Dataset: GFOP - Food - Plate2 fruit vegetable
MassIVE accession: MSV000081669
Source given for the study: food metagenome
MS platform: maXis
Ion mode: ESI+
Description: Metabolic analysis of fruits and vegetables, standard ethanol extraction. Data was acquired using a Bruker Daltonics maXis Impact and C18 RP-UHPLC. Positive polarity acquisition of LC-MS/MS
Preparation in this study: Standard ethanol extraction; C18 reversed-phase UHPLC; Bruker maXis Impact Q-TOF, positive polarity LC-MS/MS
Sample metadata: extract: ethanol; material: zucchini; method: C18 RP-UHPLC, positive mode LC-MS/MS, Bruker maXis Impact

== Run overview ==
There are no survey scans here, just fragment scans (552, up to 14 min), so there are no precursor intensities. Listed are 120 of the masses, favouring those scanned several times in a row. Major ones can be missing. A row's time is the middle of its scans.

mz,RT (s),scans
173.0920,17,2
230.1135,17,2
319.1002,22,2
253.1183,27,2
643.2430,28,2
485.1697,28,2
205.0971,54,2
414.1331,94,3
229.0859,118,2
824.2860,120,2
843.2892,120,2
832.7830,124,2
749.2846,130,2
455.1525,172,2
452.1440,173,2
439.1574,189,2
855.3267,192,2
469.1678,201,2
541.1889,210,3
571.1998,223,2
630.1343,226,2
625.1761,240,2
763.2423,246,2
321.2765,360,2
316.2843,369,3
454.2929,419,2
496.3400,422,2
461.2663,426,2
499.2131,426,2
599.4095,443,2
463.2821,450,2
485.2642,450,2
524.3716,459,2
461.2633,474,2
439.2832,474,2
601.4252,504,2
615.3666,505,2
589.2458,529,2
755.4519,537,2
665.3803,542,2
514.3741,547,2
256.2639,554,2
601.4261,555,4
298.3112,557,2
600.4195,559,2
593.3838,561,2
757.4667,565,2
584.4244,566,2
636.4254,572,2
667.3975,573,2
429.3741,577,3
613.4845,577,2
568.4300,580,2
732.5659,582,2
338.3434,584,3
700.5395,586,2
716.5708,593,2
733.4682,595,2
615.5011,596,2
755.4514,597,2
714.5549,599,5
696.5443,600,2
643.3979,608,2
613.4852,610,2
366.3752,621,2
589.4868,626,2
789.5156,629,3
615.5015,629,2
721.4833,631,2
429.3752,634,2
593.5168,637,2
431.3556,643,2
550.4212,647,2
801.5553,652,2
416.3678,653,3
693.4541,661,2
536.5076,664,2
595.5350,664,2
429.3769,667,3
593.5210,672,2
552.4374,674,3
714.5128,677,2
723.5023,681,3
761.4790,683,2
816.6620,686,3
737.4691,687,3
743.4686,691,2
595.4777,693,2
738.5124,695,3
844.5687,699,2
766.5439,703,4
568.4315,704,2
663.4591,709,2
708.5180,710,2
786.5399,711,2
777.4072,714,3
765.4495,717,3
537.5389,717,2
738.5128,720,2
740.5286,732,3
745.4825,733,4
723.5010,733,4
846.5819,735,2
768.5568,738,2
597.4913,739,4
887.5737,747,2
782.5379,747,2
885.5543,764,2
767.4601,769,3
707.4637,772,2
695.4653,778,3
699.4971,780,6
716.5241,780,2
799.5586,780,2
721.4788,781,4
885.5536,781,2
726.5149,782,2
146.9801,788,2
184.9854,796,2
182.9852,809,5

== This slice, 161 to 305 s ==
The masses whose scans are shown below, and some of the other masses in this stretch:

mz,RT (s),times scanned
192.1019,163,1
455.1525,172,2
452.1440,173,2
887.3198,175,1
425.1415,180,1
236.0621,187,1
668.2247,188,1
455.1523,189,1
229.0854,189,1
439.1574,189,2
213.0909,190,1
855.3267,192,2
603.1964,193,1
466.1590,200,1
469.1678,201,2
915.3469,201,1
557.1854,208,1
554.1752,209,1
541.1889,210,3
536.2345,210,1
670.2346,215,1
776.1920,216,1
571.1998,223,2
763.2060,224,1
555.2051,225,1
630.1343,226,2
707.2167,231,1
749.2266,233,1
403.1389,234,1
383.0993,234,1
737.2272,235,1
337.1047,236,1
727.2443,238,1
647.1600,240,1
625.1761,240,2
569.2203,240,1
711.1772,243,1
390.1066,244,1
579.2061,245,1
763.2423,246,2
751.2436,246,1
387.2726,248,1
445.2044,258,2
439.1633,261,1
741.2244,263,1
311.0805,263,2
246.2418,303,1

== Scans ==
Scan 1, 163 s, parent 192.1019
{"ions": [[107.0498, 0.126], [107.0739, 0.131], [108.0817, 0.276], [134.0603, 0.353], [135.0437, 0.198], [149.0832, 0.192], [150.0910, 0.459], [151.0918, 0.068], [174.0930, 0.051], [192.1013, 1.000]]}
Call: Composition C11H14NO2+; not identified further. Estimated probability 1.00. Class: Pyridines and derivatives.
Peak assignments: m/z 192.1013 C11H14NO2+ precursor; m/z 150.0910 C9H12NO+ (loss of C2H2O); m/z 149.0832 C9H11NO+•; m/z 135.0437 C8H7O2+ (loss of C3H7N); m/z 134.0603 C8H8NO+ (loss of C3H6O); m/z 108.0817 C7H10N+ (loss of C4H4O2); m/z 107.0739 C7H9N+•; m/z 107.0498 C7H7O+ (loss of C4H7NO)

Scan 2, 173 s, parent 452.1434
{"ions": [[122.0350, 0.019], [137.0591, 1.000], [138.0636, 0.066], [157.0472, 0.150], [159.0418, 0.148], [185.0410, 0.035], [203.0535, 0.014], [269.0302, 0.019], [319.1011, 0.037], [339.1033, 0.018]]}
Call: Tentative formulas, best first: C21H21F3N3O5+, score 0.14.

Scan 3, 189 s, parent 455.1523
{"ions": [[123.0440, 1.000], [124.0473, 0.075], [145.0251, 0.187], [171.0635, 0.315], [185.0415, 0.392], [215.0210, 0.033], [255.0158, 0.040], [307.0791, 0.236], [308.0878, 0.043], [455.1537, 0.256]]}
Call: C19H28NaO11+; most likely C19H28O11 as [M+Na]+. No structure assigned. Estimated probability 0.96.
Peak assignments: m/z 455.1537 C19H28NaO11+ precursor; m/z 307.0791 C13H16NaO7+ (loss of C6H12O4); m/z 185.0415 C6H10NaO5+; m/z 171.0635 C6H12NaO4+; m/z 123.0440 C7H7O2+

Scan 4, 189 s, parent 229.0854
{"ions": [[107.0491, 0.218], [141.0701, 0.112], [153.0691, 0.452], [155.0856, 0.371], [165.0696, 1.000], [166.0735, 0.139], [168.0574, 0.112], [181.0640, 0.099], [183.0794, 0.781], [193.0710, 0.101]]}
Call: Losses from the precursor: CH2O2 to 183.0794, CH2O2 + H2O to 165.0696, C2H2O3 to 155.0856. Fragments with one fitting formula: 155.0856 C12H11+, 141.0701 C11H9+.

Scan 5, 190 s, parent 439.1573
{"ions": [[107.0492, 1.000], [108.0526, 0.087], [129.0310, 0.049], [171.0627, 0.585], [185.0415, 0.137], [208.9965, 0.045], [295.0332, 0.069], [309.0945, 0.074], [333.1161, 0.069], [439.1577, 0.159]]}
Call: Composition C19H28NaO10+; not identified further. Estimated probability 1.00.
Peak assignments: m/z 439.1577 C19H28NaO10+ precursor; m/z 333.1161 C12H22NaO9+ (loss of C7H6O); m/z 309.0945 C13H18NaO7+ (loss of C6H10O3); m/z 185.0415 C6H10NaO5+; m/z 171.0627 C6H12NaO4+; m/z 129.0310 C7H6NaO+; m/z 107.0492 C7H7O+

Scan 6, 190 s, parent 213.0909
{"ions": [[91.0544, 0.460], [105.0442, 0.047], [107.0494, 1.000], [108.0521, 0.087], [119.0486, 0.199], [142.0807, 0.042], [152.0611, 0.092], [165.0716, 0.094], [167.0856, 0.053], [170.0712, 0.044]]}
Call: Tentative composition C14H13O2+. This spectrum alone may not be enough to confirm it. Estimated probability 0.71.
Peak assignments: m/z 167.0856 C13H11+ (loss of CH2O2); m/z 119.0486 C8H7O+ (loss of C6H6O); m/z 107.0494 C7H7O+ (loss of C7H6O); m/z 91.0544 C7H7+ (loss of C7H6O2)

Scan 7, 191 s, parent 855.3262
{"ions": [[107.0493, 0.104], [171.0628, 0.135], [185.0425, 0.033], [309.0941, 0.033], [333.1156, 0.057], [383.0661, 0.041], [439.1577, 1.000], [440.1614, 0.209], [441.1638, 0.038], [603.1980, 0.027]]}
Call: Composition C38H56NaO20+; not identified further. Estimated probability 0.96.
Peak assignments: m/z 439.1577 C19H28NaO10+; m/z 333.1156 C12H22NaO9+; m/z 171.0628 C6H12NaO4+; m/z 107.0493 C7H7O+

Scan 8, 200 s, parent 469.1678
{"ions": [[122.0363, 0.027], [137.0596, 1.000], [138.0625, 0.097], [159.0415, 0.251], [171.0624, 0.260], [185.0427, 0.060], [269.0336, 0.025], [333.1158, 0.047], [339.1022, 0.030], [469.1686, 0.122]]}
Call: Composition C20H30NaO11+; not identified further. Estimated probability 1.00. Class: Organooxygen compounds.
Peak assignments: m/z 469.1686 C20H30NaO11+ precursor; m/z 333.1158 C12H22NaO9+ (loss of C8H8O2); m/z 185.0427 C6H10NaO5+; m/z 171.0624 C6H12NaO4+; m/z 159.0415 C8H8NaO2+; m/z 137.0596 C8H9O2+

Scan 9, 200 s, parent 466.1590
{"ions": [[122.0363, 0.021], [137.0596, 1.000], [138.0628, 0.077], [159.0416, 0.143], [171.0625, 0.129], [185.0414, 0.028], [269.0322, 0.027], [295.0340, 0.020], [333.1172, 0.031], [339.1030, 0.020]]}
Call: Tentative formulas, best first: C22H25N3NaO7+, score 0.17; C22H23F3N3O5+, score 0.11.

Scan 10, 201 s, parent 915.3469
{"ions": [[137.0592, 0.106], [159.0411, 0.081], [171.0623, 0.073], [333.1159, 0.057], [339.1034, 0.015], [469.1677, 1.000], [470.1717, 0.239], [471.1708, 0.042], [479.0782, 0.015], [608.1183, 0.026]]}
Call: Tentatively CCC(C)(O)C(O)C(=O)OCc1ccc(OC2OC(CO)C(O)C(O)C2O)c(OC)c1 or a related isomer (C20H30O11, [2M+Na]+). This ion alone may not settle the call. Estimated probability 0.70.
Peak assignments: m/z 333.1159 C12H22NaO9+; m/z 171.0623 C6H12NaO4+; m/z 159.0411 C8H8NaO2+; m/z 137.0592 C8H9O2+

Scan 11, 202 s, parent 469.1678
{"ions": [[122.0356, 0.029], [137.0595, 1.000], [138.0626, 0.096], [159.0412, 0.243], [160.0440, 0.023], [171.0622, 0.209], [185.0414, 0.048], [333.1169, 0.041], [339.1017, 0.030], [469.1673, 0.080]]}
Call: Elutes with scan 10, and together they fit one molecule, C20H30O11, as [2M+Na]+ there and [M+Na]+ here. [M+Na]+ of C20H30O11; probably CCC(C)(O)C(O)C(=O)OCc1ccc(OC2OC(CO)C(O)C(O)C2O)c(OC)c1 or a near isomer. Estimated probability 0.74. Class: Organooxygen compounds.
Ranked candidates for C20H30O11 [M+Na]+: CCC(C)(O)C(O)C(=O)OCc1ccc(OC2OC(CO)C(O)C(O)C2O)c(OC)c1, p=22%; none of these, p=78%
Peak assignments: m/z 469.1673 C20H30NaO11+ precursor; m/z 185.0414 C6H10NaO5+; m/z 171.0622 C6H12NaO4+; m/z 159.0412 C8H8NaO2+; m/z 137.0595 C8H9O2+

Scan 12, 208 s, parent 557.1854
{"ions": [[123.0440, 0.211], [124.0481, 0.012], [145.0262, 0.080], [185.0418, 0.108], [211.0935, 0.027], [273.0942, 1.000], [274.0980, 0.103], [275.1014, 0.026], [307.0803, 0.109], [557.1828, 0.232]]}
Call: Tentative composition C23H34NaO14+. Estimated probability 0.63.
Peak assignments: m/z 557.1828 C23H34NaO14+ precursor; m/z 273.0942 C10H18NaO7+; m/z 185.0418 C6H10NaO5+; m/z 145.0262 C7H6NaO2+; m/z 123.0440 C7H7O2+

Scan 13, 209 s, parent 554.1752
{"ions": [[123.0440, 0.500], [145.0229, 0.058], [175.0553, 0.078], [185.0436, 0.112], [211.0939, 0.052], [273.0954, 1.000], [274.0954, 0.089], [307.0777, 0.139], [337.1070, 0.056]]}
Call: Tentative formulas, best first: C25H29N3NaO10+, score 0.17.

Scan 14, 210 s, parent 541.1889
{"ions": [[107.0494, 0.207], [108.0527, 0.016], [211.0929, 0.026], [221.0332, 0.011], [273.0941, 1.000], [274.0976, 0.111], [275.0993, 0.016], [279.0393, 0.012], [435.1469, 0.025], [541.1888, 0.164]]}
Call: C23H34NaO13+; most likely C23H34O13 as [M+Na]+. No structure assigned. Estimated probability 0.94. Class: Organooxygen compounds.
Peak assignments: m/z 541.1888 C23H34NaO13+ precursor; m/z 273.0941 C10H18NaO7+; m/z 107.0494 C7H7O+

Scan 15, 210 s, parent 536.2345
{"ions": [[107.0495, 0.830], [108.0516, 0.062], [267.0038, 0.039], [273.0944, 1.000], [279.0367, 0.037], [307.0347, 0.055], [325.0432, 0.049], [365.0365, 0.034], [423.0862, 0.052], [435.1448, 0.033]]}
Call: Elutes with scan 14, and together they fit one molecule, C23H34O13, as [M+Na]+ there and [M+NH4]+ here. So this ion is probably C23H38NO13+.

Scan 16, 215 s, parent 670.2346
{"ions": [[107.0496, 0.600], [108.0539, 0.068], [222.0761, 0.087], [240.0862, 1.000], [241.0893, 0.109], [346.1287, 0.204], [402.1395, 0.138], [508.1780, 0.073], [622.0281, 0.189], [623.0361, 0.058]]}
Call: Tentative composition C30H40NO16+. Estimated probability 0.81.
Peak assignments: m/z 402.1395 C17H24NO10+; m/z 346.1287 C18H20NO6+; m/z 240.0862 C11H14NO5+; m/z 222.0761 C11H12NO4+; m/z 107.0496 C7H7O+

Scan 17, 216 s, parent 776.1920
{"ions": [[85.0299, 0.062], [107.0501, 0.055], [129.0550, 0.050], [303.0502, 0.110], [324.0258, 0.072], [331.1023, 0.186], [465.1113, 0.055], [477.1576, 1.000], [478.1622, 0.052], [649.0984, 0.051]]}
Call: Fragments with one fitting formula: 129.0550 C6H9O3+, 107.0501 C7H7O+.

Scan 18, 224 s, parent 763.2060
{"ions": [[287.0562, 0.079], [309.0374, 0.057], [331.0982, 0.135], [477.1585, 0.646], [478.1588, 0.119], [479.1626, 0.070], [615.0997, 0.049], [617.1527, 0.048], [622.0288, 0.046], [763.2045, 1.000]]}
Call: [M+Na]+ of C33H40O19: Clitorin, CC1OC(OCC2OC(Oc3c(-c4ccc(O)cc4)oc4cc(O)cc(O)c4c3=O)C(OC3OC(C)C(O)C(O)C3O)C(O)C2O)C(O)C(O)C1O, or an isomer much like it. Estimated probability 0.93. Class: Flavonoids.
Ranked candidates for C33H40O19 [M+Na]+: Clitorin, CC1OC(OCC2OC(Oc3c(-c4ccc(O)cc4)oc4cc(O)cc(O)c4c3=O)C(OC3OC(C)C(O)C(O)C3O)C(O)C2O)C(O)C(O)C1O, p=21%; CC1OC(OCC2OC(Oc3c(-c4ccc(O)cc4)oc4cc(O)cc(O)c4c3=O)C(O)C(OC3OC(C)C(O)C(O)C3O)C2O)C(O)C(O)C1O, p=9%; none of these, p=70%
Peak assignments: m/z 763.2045 C33H40NaO19+ precursor; m/z 617.1527 C29H29O15+; m/z 615.0997 C26H24NaO16+ (loss of C7H16O3); m/z 478.1588 C25H27NaO8+•; m/z 331.0982 C21H15O4+; m/z 309.0374 C15H10NaO6+; m/z 287.0562 C15H11O6+

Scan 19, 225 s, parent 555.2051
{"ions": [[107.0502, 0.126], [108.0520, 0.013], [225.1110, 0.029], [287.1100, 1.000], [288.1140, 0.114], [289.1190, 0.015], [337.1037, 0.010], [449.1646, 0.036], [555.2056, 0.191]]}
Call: Fragments with one fitting formula: 107.0502 C7H7O+. Tentative formulas, best first: C24H36NaO13+, score 0.27.

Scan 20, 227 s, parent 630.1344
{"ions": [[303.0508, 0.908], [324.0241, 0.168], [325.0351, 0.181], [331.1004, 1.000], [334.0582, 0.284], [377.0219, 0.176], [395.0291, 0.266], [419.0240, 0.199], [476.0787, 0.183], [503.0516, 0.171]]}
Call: No confident match or formula.

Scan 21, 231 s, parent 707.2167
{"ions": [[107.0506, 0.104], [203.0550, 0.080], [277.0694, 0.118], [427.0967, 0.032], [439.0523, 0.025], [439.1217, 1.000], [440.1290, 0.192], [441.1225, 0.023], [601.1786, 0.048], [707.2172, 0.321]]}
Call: Tentative composition C31H40NaO17+. Estimated probability 0.78.
Peak assignments: m/z 707.2172 C31H40NaO17+ precursor; m/z 601.1786 C26H33O16+ (loss of C5H7NaO); m/z 440.1290 C18H25NaO11+•; m/z 203.0550 C8H11O6+

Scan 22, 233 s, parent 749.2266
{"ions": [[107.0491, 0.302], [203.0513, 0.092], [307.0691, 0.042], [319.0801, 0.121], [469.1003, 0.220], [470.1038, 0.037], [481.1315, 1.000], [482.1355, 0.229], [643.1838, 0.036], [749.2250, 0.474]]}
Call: Tentative composition C33H42NaO18+. Estimated probability 0.80.
Peak assignments: m/z 749.2250 C33H42NaO18+ precursor; m/z 481.1315 C20H26NaO12+; m/z 469.1003 C20H21O13+; m/z 107.0491 C7H7O+

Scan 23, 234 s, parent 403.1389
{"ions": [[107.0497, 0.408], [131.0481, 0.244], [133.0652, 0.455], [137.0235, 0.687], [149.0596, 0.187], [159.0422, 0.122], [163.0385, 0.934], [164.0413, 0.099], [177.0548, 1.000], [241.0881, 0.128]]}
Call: C21H23O8+; most likely C21H22O8 as [M+H]+. No structure assigned. Estimated probability 0.71.
Peak assignments: m/z 177.0548 C10H9O3+; m/z 163.0385 C9H7O3+; m/z 149.0596 C9H9O2+; m/z 137.0235 C7H5O3+; m/z 133.0652 C9H9O+; m/z 107.0497 C7H7O+

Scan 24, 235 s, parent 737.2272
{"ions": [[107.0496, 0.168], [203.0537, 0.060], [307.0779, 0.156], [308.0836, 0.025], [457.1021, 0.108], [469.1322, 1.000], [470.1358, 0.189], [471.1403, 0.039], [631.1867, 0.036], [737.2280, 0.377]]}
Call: C32H42NaO18+; most likely C32H42O18 as [M+Na]+. No structure assigned. Estimated probability 0.96. Class: Organooxygen compounds.
Peak assignments: m/z 737.2280 C32H42NaO18+ precursor; m/z 457.1021 C12H25O18+; m/z 307.0779 C13H16NaO7+; m/z 203.0537 C6H12NaO6+; m/z 107.0496 C7H7O+

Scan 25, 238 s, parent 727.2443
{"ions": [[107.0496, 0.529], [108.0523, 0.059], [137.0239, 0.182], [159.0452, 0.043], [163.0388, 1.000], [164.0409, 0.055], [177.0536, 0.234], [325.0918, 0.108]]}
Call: Tentative composition C33H43O18+. Estimated probability 0.71.
Peak assignments: m/z 325.0918 C15H17O8+; m/z 163.0388 C9H7O3+; m/z 159.0452 C10H7O2+; m/z 137.0239 C7H5O3+; m/z 107.0496 C7H7O+

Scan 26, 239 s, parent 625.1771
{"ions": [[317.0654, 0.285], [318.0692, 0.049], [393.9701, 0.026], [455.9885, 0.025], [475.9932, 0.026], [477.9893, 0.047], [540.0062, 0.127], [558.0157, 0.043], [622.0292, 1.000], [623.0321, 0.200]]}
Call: Composition C28H33O16+; not identified further. Much of the strong signal is not assigned to this ion.

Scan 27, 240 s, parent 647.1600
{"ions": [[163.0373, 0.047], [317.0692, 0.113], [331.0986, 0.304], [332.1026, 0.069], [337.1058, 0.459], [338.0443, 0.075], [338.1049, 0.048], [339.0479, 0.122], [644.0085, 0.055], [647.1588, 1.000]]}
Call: C28H32NaO16+; most likely C28H32O16 as [M+Na]+. No structure assigned. Estimated probability 0.87. Class: Flavonoids.
Ranked candidates for C28H32O16 [M+Na]+: isorhamnetin-3-O-rutinoside, COc1cc(-c2oc3cc(O)cc(O)c3c(=O)c2OC2OC(COC3OC(C)C(O)C(O)C3O)C(O)C(O)C2O)ccc1O, p=13%; Azaleatin 3-rutinoside, COc1cc(O)cc2oc(-c3ccc(O)c(O)c3)c(OC3OC(COC4OC(C)C(O)C(O)C4O)C(O)C(O)C3O)c(=O)c12, p=11%; 7-O-Methylrutin, COc1cc(O)c2c(=O)c(OC3OC(COC4OC(C)C(O)C(O)C4O)C(O)C(O)C3O)c(-c3ccc(O)c(O)c3)oc2c1, p=10%; Isorhamnetin 3-O-neohesperidoside, COc1cc(-c2oc3cc(O)cc(O)c3c(=O)c2OC2OC(CO)C(O)C(O)C2OC2OC(C)C(O)C(O)C2O)ccc1O, p=8%; Tamarixetin 3-robinobioside, COc1ccc(-c2oc3cc(O)cc(O)c3c(=O)c2OC2OC(COC3OC(C)C(O)C(O)C3O)C(O)C(O)C2O)cc1O, p=6%; none of these, p=52%
Peak assignments: m/z 647.1588 C28H32NaO16+ precursor; m/z 339.0479 C16H12NaO7+; m/z 163.0373 C7H8NaO3+

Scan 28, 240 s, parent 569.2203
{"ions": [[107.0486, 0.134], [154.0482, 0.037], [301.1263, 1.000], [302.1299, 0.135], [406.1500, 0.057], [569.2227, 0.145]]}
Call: Tentative formulas, best first: C22H37N2O15+, score 0.15.

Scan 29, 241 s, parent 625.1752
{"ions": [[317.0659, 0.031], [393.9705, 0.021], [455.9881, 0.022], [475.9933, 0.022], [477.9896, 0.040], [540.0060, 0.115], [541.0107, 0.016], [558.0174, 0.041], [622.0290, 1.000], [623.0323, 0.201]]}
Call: Elutes with scan 27, and the two masses fit one molecule, C28H32O16, as [M+Na]+ there and [M+H]+ here. So this ion is probably C28H33O16+.

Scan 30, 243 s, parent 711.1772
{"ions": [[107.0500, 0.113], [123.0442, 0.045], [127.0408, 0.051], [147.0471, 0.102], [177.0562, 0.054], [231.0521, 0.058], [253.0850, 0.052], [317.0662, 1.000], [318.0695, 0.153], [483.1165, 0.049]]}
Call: Tentative composition C31H35O19+. Estimated probability 0.75.
Peak assignments: m/z 483.1165 C21H23O13+; m/z 317.0662 C16H13O7+; m/z 253.0850 C16H13O3+; m/z 123.0442 C7H7O2+; m/z 107.0500 C7H7O+

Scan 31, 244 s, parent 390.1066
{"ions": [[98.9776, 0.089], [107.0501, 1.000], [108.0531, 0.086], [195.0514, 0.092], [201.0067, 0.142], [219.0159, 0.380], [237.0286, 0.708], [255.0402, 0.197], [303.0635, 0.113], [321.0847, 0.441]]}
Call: Fragments with one fitting formula: 107.0501 C7H7O+.

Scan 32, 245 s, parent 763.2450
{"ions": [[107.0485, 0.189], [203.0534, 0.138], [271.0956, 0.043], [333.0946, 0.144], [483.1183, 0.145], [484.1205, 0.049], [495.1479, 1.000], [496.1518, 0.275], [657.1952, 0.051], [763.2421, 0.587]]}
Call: C34H44NaO18+; most likely C34H44O18 as [M+Na]+. No structure assigned. Estimated probability 0.97.
Peak assignments: m/z 763.2421 C34H44NaO18+ precursor; m/z 483.1183 C14H27O18+; m/z 333.0946 C15H18NaO7+; m/z 203.0534 C6H12NaO6+; m/z 107.0485 C7H7O+

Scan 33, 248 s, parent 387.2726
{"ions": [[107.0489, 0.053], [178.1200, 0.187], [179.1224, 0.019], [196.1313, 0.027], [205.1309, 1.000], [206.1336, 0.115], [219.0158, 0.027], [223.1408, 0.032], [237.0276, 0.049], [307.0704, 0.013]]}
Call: Composition C20H36N4NaO2+; not identified further. Estimated probability 0.98.
Peak assignments: m/z 205.1309 C10H18N2NaO+ (loss of C10H18N2O); m/z 178.1200 C9H17NNaO+; m/z 107.0489 C7H7O+

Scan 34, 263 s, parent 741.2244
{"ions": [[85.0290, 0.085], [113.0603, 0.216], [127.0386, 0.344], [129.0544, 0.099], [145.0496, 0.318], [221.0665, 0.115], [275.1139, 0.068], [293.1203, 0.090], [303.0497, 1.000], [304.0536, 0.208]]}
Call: Composition C33H41O19+; not identified further. Estimated probability 0.99.
Peak assignments: m/z 303.0497 C15H11O7+; m/z 275.1139 C12H19O7+; m/z 221.0665 C8H13O7+; m/z 145.0496 C6H9O4+; m/z 129.0544 C6H9O3+; m/z 127.0386 C6H7O3+; m/z 113.0603 C6H9O2+; m/z 85.0290 C4H5O2+

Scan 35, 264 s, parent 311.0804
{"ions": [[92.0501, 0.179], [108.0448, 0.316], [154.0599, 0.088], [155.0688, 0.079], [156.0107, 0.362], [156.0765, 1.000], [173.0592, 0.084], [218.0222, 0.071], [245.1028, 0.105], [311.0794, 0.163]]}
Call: Likely Sulfadimethoxine, COc1cc(NS(=O)(=O)c2ccc(N)cc2)nc(OC)n1 (C12H14N4O4S, [M+H]+). Estimated probability 0.79. Class: Benzene and substituted derivatives.
Ranked candidates for C12H14N4O4S [M+H]+: Sulfadimethoxine, COc1cc(NS(=O)(=O)c2ccc(N)cc2)nc(OC)n1, p=79%; sulphamoprine, COc1cc(OC)nc(NS(=O)(=O)c2ccc(N)cc2)n1, p=9%; Sulfadoxine, COc1ncnc(NS(=O)(=O)c2ccc(N)cc2)c1OC, p=5%; none of these, p=7%
Peak assignments: m/z 311.0794 C12H15N4O4S+ precursor; m/z 245.1028 C12H13N4O2+ (loss of H2O2S); m/z 218.0222 C6H8N3O4S+ from *S(=O)(=O)Nc1cc(OC)nc(OC)n1; m/z 156.0765 C6H10N3O2+ from *Nc1cc(OC)nc(OC)n1; m/z 156.0107 C6H6NO2S+ from *S(=O)(=O)c1ccc(N)cc1; m/z 108.0448 C6H6NO+; m/z 92.0501 C6H6N+ from *c1ccc(N)cc1

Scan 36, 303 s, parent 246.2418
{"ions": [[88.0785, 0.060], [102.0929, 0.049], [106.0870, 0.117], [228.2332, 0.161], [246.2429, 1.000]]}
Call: Composition C14H32NO2+; not identified further. Estimated probability 1.00.
Peak assignments: m/z 246.2429 C14H32NO2+ precursor; m/z 228.2332 C14H30NO+ (loss of H2O)

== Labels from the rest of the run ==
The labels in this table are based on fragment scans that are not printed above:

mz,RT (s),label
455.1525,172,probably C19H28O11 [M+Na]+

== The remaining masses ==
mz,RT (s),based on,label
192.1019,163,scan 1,C11H14NO2+
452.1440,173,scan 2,unknown
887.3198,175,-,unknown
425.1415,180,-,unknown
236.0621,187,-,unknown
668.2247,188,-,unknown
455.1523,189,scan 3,probably C19H28O11 [M+Na]+
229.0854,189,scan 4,unknown
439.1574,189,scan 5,C19H28NaO10+
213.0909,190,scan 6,tentatively C14H13O2+
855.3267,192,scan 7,C38H56NaO20+
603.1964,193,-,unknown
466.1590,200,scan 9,unknown
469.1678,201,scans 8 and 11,"likely CCC(C)(O)C(O)C(=O)OCc1ccc(OC2OC(CO)C(O)C(O)C2O)c(OC)c1 or an isomer, C20H30O11 [M+Na]+"
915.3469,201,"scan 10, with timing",probably [2M+Na]+ of the molecule that gives 469.1678 (C20H30O11)
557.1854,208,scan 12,tentatively C23H34NaO14+
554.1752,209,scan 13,unknown
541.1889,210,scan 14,probably C23H34O13 [M+Na]+
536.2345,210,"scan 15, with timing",probably [M+NH4]+ of the molecule that gives 541.1889 (C23H34O13)
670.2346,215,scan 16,tentatively C30H40NO16+
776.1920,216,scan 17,unknown
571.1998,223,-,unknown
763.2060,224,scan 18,"Clitorin or an isomer, C33H40O19 [M+Na]+"
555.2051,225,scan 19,unknown
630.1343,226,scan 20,unknown
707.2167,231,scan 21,tentatively C31H40NaO17+
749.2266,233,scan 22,tentatively C33H42NaO18+
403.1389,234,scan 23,probably C21H22O8 [M+H]+
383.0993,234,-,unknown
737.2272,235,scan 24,probably C32H42O18 [M+Na]+
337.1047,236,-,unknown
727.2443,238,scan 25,tentatively C33H43O18+
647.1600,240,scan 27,probably C28H32O16 [M+Na]+
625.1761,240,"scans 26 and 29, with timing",probably [M+H]+ of the molecule that gives 647.1600 (C28H32O16)
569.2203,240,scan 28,unknown
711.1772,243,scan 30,tentatively C31H35O19+
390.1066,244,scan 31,unknown
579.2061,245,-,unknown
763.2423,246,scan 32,probably C34H44O18 [M+Na]+
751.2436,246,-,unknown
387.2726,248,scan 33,C20H36N4NaO2+
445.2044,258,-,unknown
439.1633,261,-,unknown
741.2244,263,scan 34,C33H41O19+
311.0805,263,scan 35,"likely Sulfadimethoxine, C12H14N4O4S [M+H]+, often an added standard"
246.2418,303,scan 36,C14H32NO2+

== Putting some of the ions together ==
- At 201 s, 2 masses probably come from one molecule, likely CCC(C)(O)C(O)C(=O)OCc1ccc(OC2OC(CO)C(O)C(O)C2O)c(OC)c1 or an isomer (C20H30O11): 469.1678 [M+Na]+ and 915.3469 [2M+Na]+.
- At 210 s, 2 masses probably come from one molecule, C23H34O13: 541.1889 [M+Na]+ and 536.2345 [M+NH4]+.
- At 240 s, 2 masses probably come from one molecule, C28H32O16: 647.1600 [M+Na]+ and 625.1761 [M+H]+.